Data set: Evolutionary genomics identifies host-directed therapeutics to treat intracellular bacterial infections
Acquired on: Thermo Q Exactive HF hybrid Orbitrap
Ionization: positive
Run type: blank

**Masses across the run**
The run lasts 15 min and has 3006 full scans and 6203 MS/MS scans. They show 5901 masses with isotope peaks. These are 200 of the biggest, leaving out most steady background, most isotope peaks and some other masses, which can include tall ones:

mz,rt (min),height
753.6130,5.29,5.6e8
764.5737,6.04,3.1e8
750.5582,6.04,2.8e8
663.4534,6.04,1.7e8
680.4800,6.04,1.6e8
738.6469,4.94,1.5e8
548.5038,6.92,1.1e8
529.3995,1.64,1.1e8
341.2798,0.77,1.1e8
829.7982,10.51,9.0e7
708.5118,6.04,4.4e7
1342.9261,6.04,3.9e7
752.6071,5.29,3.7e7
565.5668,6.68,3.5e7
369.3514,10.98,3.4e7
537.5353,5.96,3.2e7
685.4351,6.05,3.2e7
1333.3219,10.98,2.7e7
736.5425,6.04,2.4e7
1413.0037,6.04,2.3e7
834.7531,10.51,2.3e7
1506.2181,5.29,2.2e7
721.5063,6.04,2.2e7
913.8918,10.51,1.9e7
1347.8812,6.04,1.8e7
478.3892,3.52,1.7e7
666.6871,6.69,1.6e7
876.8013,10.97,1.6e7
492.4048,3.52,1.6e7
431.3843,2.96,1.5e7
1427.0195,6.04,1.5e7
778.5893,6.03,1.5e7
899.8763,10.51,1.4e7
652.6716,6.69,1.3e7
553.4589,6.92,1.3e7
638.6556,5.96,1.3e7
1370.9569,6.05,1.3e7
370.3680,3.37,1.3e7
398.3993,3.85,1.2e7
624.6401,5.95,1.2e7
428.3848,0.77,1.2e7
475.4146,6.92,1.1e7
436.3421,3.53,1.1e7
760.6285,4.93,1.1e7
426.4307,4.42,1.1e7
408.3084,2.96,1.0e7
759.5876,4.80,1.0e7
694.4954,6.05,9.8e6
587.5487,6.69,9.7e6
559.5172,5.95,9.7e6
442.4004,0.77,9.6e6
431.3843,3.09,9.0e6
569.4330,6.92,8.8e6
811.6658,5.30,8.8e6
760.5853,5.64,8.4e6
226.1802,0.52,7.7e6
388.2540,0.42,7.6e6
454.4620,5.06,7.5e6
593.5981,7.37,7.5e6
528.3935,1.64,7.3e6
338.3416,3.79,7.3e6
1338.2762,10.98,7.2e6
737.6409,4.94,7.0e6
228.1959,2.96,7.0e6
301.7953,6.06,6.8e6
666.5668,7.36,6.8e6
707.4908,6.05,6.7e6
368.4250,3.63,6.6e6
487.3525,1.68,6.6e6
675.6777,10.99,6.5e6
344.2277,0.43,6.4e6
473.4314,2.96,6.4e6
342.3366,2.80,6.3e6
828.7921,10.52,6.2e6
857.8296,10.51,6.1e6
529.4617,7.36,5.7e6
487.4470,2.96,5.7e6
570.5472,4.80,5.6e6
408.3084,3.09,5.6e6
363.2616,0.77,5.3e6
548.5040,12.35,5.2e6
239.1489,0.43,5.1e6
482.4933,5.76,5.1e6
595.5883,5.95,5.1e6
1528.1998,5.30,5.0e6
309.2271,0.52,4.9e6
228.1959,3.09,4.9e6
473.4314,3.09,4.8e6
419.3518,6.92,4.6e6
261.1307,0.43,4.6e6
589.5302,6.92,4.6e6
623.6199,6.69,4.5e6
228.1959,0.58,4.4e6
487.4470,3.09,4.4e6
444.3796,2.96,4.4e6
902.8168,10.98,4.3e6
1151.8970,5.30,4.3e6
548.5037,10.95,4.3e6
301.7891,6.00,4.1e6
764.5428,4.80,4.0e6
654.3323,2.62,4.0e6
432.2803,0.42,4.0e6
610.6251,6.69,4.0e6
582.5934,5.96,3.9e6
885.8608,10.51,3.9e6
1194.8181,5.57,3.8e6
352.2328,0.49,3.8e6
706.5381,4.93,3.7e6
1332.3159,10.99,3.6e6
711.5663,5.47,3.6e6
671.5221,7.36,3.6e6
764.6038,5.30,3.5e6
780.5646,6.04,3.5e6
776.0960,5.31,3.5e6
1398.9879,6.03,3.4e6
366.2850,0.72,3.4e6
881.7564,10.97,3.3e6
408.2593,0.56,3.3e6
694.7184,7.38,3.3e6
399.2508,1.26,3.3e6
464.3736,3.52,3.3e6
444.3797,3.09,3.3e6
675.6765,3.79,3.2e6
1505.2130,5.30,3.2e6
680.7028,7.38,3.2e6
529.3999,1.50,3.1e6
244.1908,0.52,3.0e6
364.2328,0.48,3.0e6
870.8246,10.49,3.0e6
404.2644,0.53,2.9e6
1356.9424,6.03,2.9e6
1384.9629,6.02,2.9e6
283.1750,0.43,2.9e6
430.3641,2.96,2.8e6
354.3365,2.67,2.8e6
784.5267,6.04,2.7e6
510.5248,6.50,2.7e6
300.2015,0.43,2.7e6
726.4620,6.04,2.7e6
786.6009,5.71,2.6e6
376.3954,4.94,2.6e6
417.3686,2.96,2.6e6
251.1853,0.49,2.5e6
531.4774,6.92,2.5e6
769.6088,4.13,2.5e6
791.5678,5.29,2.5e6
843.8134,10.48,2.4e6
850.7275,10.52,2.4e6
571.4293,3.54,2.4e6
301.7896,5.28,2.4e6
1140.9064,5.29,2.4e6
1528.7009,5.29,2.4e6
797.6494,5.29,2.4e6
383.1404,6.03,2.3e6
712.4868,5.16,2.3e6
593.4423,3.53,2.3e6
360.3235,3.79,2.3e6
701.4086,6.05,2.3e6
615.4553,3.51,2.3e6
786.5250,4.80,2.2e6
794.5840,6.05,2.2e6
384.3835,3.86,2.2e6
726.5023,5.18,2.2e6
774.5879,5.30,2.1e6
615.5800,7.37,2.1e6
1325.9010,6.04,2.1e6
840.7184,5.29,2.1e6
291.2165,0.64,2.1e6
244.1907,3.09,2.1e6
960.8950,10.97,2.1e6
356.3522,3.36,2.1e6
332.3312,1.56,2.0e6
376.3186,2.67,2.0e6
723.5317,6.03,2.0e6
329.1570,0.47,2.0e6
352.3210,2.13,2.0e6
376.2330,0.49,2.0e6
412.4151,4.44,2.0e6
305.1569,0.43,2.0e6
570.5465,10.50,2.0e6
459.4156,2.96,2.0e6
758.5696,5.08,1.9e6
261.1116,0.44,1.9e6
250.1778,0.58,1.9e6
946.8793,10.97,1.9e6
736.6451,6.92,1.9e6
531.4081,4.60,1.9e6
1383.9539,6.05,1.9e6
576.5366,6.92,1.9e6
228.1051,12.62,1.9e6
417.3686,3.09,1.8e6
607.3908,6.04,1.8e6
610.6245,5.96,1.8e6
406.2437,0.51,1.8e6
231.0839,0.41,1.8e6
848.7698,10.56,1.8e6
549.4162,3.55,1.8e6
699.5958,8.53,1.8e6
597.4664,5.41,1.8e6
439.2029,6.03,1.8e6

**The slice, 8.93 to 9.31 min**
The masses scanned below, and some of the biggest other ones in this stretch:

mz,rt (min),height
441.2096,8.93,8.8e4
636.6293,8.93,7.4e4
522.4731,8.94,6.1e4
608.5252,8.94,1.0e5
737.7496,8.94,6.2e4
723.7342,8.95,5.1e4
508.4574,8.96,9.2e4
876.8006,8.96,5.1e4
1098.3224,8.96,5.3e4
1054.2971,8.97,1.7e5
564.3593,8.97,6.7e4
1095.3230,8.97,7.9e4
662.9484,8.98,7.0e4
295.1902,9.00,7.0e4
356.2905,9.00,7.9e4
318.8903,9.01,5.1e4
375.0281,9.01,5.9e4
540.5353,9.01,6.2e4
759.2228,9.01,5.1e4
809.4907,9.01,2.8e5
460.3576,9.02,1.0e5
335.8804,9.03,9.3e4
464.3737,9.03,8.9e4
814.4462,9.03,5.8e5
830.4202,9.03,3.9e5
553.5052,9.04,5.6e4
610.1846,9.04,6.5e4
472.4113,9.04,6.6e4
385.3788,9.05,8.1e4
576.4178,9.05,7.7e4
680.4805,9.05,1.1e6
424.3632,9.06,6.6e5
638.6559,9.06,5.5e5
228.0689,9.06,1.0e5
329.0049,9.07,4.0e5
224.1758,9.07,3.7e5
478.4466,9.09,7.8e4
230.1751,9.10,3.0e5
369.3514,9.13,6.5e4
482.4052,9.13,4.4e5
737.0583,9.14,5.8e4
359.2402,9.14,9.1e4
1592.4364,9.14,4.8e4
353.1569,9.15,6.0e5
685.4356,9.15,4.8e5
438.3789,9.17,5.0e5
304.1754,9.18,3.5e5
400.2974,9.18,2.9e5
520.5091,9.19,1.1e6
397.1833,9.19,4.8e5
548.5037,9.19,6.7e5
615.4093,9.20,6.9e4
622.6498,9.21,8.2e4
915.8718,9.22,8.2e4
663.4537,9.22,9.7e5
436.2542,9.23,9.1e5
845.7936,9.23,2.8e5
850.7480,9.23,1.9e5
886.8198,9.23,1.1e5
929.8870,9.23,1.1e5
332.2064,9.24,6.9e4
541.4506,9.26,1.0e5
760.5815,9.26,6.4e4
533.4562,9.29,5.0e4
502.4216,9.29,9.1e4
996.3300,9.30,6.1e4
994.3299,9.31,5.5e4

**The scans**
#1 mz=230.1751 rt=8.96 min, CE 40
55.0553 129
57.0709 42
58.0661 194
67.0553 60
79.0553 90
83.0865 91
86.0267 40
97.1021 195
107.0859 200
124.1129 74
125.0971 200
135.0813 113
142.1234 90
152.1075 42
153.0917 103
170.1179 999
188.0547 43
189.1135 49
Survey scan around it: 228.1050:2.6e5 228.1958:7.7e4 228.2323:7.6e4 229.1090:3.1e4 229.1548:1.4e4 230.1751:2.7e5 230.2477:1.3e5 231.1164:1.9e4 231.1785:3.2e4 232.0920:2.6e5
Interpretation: Assigned product ions: 170.1179 C9H16NO2+, 125.0971 C8H13O+, 107.0859 C8H11+, 97.1021 C7H13+. C12H24NO3+; most likely C12H23NO3 as [M+H]+. No structure assigned.

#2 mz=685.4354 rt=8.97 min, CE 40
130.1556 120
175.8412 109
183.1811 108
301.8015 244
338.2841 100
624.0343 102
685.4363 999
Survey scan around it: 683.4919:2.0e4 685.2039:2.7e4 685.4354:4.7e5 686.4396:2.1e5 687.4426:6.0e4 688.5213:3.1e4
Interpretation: Ion formula C42H63NaO4P+; adduct and structure open. This ion alone may not settle the call.

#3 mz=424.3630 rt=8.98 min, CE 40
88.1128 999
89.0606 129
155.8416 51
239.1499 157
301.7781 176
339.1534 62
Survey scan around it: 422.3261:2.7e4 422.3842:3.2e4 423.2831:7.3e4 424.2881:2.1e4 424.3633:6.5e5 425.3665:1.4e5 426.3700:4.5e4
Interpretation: Best ion formula, uncertain: C22H50NO6+.

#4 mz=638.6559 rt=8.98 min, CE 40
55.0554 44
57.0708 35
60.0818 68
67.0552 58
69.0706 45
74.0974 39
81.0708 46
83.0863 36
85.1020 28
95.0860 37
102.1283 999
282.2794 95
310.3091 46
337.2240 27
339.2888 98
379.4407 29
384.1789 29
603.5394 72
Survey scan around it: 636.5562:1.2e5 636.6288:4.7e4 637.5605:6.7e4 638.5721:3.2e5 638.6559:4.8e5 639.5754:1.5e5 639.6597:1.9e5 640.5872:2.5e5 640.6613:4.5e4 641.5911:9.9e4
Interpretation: Ranked ion formulas (unconfirmed): C40H84N3O2+ 0.29. By mass alone: 102.1283 C6H16N+.

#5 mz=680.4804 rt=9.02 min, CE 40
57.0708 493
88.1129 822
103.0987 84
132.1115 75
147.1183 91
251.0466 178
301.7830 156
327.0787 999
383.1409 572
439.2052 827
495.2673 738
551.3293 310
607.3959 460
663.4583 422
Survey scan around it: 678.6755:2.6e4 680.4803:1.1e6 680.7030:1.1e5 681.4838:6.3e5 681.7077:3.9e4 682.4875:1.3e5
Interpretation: Assigned product ions: 663.4583 C42H64O4P+, 607.3959 C38H56O4P+, 439.2052 C26H32O4P+, 147.1183 C11H15+, 57.0708 C4H9+. Best ion formula, uncertain: C42H67NO4P+.

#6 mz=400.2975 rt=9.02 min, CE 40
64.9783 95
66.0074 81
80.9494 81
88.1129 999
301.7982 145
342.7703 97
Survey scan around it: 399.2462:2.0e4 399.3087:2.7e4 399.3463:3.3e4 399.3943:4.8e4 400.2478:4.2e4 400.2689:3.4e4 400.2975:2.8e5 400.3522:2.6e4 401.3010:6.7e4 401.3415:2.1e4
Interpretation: Ranked ion formulas (unconfirmed): C22H43NO3P+ 0.35. By mass alone: 88.1129 C5H14N+.

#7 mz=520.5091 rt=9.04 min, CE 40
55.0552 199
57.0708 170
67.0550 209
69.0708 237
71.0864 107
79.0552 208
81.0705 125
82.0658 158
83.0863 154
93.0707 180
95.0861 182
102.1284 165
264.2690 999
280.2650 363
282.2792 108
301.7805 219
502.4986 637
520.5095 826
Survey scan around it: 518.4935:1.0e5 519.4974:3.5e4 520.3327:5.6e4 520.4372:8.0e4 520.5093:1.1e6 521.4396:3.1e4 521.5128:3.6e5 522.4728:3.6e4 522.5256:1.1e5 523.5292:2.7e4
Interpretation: Ion formula C34H66NO2+; adduct and structure open.

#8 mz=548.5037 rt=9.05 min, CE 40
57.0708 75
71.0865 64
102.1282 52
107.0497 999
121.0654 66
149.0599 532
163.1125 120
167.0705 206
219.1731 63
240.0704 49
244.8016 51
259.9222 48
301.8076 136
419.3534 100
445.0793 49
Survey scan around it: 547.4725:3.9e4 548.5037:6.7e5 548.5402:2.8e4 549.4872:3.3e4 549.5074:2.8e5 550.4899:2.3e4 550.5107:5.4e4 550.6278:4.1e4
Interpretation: Assigned product ions: 149.0599 C9H9O2+, 107.0497 C7H7O+. [M+NH4]+ of C35H62O3; probably Irganox 1076, CCCCCCCCCCCCCCCCCCOC(=O)CCc1cc(C(C)(C)C)c(O)c(C(C)(C)C)c1 or a near isomer.

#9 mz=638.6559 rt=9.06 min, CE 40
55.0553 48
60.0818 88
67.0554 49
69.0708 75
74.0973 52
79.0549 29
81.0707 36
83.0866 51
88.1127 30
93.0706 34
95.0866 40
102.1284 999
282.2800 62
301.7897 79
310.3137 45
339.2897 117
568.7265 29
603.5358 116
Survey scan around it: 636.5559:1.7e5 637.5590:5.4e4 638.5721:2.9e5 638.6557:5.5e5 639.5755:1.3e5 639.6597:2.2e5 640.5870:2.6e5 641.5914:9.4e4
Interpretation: Ranked ion formulas (unconfirmed): C40H84N3O2+ 0.23. By mass alone: 102.1284 C6H16N+, 74.0973 C4H12N+, 69.0708 C5H9+.

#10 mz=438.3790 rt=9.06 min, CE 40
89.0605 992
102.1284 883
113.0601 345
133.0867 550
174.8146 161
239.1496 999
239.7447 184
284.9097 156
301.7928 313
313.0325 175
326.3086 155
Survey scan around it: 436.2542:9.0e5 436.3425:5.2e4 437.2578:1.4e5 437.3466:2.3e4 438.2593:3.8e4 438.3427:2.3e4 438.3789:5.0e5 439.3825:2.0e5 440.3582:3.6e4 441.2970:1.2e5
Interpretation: Assigned ions: 239.1496 C10H23O6+, 113.0601 C6H9O2+. Best ion formula, uncertain: C23H52NO6+.

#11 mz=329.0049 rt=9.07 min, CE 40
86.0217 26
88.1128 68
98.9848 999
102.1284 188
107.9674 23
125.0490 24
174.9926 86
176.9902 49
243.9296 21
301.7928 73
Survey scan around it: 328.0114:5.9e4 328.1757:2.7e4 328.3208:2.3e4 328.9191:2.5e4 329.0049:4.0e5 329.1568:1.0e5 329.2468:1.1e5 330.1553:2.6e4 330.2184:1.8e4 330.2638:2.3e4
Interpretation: Best ion formula, uncertain: C9H19Cl3O4P+. The selected precursor is its M+2 isotope peak.

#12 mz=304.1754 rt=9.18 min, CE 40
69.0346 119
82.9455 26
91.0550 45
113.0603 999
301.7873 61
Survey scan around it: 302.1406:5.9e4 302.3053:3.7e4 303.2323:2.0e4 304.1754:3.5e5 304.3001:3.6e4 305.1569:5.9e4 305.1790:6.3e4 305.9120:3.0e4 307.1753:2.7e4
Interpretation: Assigned product ions: 113.0603 C6H9O2+, 91.0550 C7H7+, 69.0346 C4H5O+. Likely C=C(C)C(=O)OCCOCCOCCOC(=O)C(=C)C (C14H22O6, [M+NH4]+).
Ranked candidates for C14H22O6 [M+NH4]+: 0.75 C=C(C)C(=O)OCCOCCOCCOC(=O)C(=C)C; 0.25 none of these

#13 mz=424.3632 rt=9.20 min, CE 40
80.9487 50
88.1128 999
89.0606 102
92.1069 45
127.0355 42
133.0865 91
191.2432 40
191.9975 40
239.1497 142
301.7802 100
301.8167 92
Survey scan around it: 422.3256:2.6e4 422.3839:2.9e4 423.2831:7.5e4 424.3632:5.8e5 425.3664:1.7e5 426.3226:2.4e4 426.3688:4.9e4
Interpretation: Best ion formula, uncertain: C22H50NO6+.

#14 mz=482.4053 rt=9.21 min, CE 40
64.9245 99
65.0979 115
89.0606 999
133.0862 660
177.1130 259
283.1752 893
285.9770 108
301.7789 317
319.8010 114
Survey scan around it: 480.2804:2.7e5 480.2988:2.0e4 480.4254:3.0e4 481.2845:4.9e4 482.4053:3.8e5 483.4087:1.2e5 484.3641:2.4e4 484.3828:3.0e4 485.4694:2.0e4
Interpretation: Best ion formula, uncertain: C25H56NO7+. This spectrum alone may not be enough to confirm it.
Ranked candidates for C25H52O7 [M+NH4]+: 0.18 CCCCCCCCCCCCCOCCOCCOCCOCCOCCOCCO; 0.04 CCCCCCCCCCCC(C)OCCOCCOCCOCCOCCOCCO (in silico); 0.78 none of these

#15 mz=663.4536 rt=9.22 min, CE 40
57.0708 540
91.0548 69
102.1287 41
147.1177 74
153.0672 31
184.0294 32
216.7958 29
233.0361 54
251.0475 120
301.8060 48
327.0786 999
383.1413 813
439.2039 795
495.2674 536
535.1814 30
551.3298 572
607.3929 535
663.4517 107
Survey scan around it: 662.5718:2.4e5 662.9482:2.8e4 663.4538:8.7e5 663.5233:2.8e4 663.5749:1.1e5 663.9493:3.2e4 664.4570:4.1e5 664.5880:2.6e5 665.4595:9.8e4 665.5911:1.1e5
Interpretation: By mass alone: 147.1177 C11H15+, 91.0548 C7H7+.

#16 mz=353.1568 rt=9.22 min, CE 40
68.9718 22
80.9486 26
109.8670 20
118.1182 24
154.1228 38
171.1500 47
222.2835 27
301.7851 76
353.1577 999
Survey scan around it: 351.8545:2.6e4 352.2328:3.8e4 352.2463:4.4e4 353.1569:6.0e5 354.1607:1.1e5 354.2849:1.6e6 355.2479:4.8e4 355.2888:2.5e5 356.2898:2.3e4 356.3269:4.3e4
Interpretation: Ion formula C16H26NaO7+; adduct and structure open. This ion alone may not settle the call.

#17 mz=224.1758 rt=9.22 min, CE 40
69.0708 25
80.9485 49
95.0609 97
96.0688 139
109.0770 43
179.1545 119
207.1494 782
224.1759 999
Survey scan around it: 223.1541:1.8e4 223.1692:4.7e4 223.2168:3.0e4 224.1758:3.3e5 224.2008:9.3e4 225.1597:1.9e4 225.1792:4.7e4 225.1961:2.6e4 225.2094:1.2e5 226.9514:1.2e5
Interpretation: Best ion formula, uncertain: C12H22N3O+. This spectrum alone may not be enough to confirm it.

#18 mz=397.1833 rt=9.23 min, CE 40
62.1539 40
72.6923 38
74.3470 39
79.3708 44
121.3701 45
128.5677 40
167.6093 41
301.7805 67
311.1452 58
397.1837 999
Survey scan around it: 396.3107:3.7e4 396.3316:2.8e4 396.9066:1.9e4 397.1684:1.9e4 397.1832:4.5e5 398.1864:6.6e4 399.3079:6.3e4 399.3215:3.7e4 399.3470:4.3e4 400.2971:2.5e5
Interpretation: Ion formula C18H30NaO8+; adduct and structure open. This ion alone may not settle the call.

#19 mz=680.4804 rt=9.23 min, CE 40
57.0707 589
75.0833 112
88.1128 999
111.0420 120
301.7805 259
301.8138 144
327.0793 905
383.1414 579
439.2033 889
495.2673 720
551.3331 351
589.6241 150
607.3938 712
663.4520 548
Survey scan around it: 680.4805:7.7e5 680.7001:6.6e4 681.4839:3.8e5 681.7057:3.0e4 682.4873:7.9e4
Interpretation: Assigned product ions: 607.3938 C38H56O4P+, 551.3331 C34H48O4P+, 327.0793 C18H16O4P+, 57.0707 C4H9+. Best ion formula, uncertain: C42H67NO4P+.

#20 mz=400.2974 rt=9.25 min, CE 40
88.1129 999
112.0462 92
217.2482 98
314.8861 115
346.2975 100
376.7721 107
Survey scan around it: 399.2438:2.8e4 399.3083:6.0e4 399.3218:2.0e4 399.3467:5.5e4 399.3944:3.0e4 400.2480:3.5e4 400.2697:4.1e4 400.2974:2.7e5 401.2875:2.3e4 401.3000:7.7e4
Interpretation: Ranked ion formulas (unconfirmed): C22H43NO3P+ 0.20. By mass alone: 88.1129 C5H14N+.

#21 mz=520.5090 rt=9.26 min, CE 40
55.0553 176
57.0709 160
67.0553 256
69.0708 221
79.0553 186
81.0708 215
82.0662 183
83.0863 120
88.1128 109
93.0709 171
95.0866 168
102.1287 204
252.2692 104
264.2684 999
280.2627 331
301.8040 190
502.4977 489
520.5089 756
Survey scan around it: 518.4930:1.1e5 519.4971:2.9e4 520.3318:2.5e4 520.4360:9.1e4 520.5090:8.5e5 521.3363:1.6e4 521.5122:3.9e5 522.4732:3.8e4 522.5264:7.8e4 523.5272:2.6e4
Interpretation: By mass alone: 102.1287 C6H16N+, 93.0709 C7H9+, 88.1128 C5H14N+, 83.0863 C6H11+, 81.0708 C6H9+.

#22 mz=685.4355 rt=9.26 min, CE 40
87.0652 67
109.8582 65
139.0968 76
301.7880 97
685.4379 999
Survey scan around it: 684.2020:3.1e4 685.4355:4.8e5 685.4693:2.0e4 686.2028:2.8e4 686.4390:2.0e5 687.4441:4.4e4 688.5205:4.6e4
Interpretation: Ion formula C42H63NaO4P+; adduct and structure open. This ion alone may not settle the call.

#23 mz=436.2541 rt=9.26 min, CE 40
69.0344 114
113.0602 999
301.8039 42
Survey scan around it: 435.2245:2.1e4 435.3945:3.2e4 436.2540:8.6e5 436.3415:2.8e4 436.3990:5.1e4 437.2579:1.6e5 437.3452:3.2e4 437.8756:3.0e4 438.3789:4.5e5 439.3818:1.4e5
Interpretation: Peaks explained: 113.0602 C6H9O2+, 69.0344 C4H5O+. [M+NH4]+ of C20H34O9; best candidate, uncertain: C=C(C)C(=O)OCCOCCOCCOCCOCCOCCOC(=O)C(=C)C.
Ranked candidates for C20H34O9 [M+NH4]+: 0.68 C=C(C)C(=O)OCCOCCOCCOCCOCCOCCOC(=O)C(=C)C; 0.32 none of these

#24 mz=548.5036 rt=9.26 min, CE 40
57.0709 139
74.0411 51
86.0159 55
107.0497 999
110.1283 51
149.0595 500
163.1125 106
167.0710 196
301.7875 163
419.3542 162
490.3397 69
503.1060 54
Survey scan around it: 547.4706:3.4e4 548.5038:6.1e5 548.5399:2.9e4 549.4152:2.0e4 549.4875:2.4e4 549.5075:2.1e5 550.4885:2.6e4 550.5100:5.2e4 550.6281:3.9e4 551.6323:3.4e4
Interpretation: Fragments: 419.3542 C27H47O3+, 167.0710 C9H11O3+, 107.0497 C7H7O+. [M+NH4]+ of C35H62O3; probably Irganox 1076, CCCCCCCCCCCCCCCCCCOC(=O)CCc1cc(C(C)(C)C)c(O)c(C(C)(C)C)c1 or a near isomer.

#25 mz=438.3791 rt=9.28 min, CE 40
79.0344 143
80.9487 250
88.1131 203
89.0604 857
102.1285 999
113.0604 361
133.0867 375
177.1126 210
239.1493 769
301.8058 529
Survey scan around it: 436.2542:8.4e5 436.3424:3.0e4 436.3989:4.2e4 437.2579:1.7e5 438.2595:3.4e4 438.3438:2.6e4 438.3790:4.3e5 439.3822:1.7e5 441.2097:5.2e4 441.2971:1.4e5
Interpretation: Best ion formula, uncertain: C23H52NO6+.

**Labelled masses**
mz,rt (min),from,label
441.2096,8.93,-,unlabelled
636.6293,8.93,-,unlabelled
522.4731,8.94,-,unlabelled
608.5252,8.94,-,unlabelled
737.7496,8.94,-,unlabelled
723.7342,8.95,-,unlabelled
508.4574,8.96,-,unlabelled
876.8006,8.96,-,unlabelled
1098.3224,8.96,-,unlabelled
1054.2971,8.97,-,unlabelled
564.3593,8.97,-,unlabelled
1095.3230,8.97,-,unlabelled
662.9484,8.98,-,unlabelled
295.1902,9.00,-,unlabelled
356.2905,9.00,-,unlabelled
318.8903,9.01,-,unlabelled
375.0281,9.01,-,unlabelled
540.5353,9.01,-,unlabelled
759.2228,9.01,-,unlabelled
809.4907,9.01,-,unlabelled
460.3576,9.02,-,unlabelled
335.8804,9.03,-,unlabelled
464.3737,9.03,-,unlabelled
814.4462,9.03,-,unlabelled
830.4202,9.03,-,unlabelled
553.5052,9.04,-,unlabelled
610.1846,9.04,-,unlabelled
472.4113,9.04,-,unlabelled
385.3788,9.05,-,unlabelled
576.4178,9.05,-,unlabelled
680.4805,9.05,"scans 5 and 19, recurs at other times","tentatively C42H67NO4P+ (perhaps background, or a peak's tail)"
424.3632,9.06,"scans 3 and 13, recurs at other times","tentatively C22H50NO6+ (perhaps background, or a peak's tail)"
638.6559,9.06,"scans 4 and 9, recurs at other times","unlabelled (perhaps background, or a peak's tail)"
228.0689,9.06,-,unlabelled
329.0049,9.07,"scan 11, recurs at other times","perhaps an isotope peak of C9H19Cl3O4P+ (perhaps background, or a peak's tail)"
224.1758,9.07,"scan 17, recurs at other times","tentatively C12H22N3O+ (perhaps background, or a peak's tail)"
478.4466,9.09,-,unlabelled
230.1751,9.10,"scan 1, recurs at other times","probably C12H23NO3 [M+H]+ (perhaps background, or a peak's tail)"
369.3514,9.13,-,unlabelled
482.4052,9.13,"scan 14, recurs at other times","tentatively C25H56NO7+ (perhaps background, or a peak's tail)"
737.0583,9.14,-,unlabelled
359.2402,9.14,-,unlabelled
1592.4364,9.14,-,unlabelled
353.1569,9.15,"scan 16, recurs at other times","probably C16H26NaO7+ (perhaps background, or a peak's tail)"
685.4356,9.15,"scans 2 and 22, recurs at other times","probably C42H63NaO4P+ (perhaps background, or a peak's tail)"
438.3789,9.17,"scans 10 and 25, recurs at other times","tentatively C23H52NO6+ (perhaps background, or a peak's tail)"
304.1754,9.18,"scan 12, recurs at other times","likely C=C(C)C(=O)OCCOCCOCCOC(=O)C(=C)C, C14H22O6 [M+NH4]+, usually a lab contaminant (perhaps background, or a peak's tail)"
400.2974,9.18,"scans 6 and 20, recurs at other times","unlabelled (perhaps background, or a peak's tail)"
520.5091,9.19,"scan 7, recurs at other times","C34H66NO2+ (perhaps background, or a peak's tail)"
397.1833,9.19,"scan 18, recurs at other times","probably C18H30NaO8+ (perhaps background, or a peak's tail)"
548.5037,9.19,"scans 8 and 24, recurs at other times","likely Irganox 1076 or an isomer, C35H62O3 [M+NH4]+, usually a lab contaminant (perhaps background, or a peak's tail)"
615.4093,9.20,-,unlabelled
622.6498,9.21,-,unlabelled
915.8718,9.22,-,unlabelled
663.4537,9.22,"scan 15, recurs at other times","unlabelled (perhaps background, or a peak's tail)"
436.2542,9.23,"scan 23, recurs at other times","tentatively C=C(C)C(=O)OCCOCCOCCOCCOCCOCCOC(=O)C(=C)C, C20H34O9 [M+NH4]+, usually a lab contaminant (perhaps background, or a peak's tail)"
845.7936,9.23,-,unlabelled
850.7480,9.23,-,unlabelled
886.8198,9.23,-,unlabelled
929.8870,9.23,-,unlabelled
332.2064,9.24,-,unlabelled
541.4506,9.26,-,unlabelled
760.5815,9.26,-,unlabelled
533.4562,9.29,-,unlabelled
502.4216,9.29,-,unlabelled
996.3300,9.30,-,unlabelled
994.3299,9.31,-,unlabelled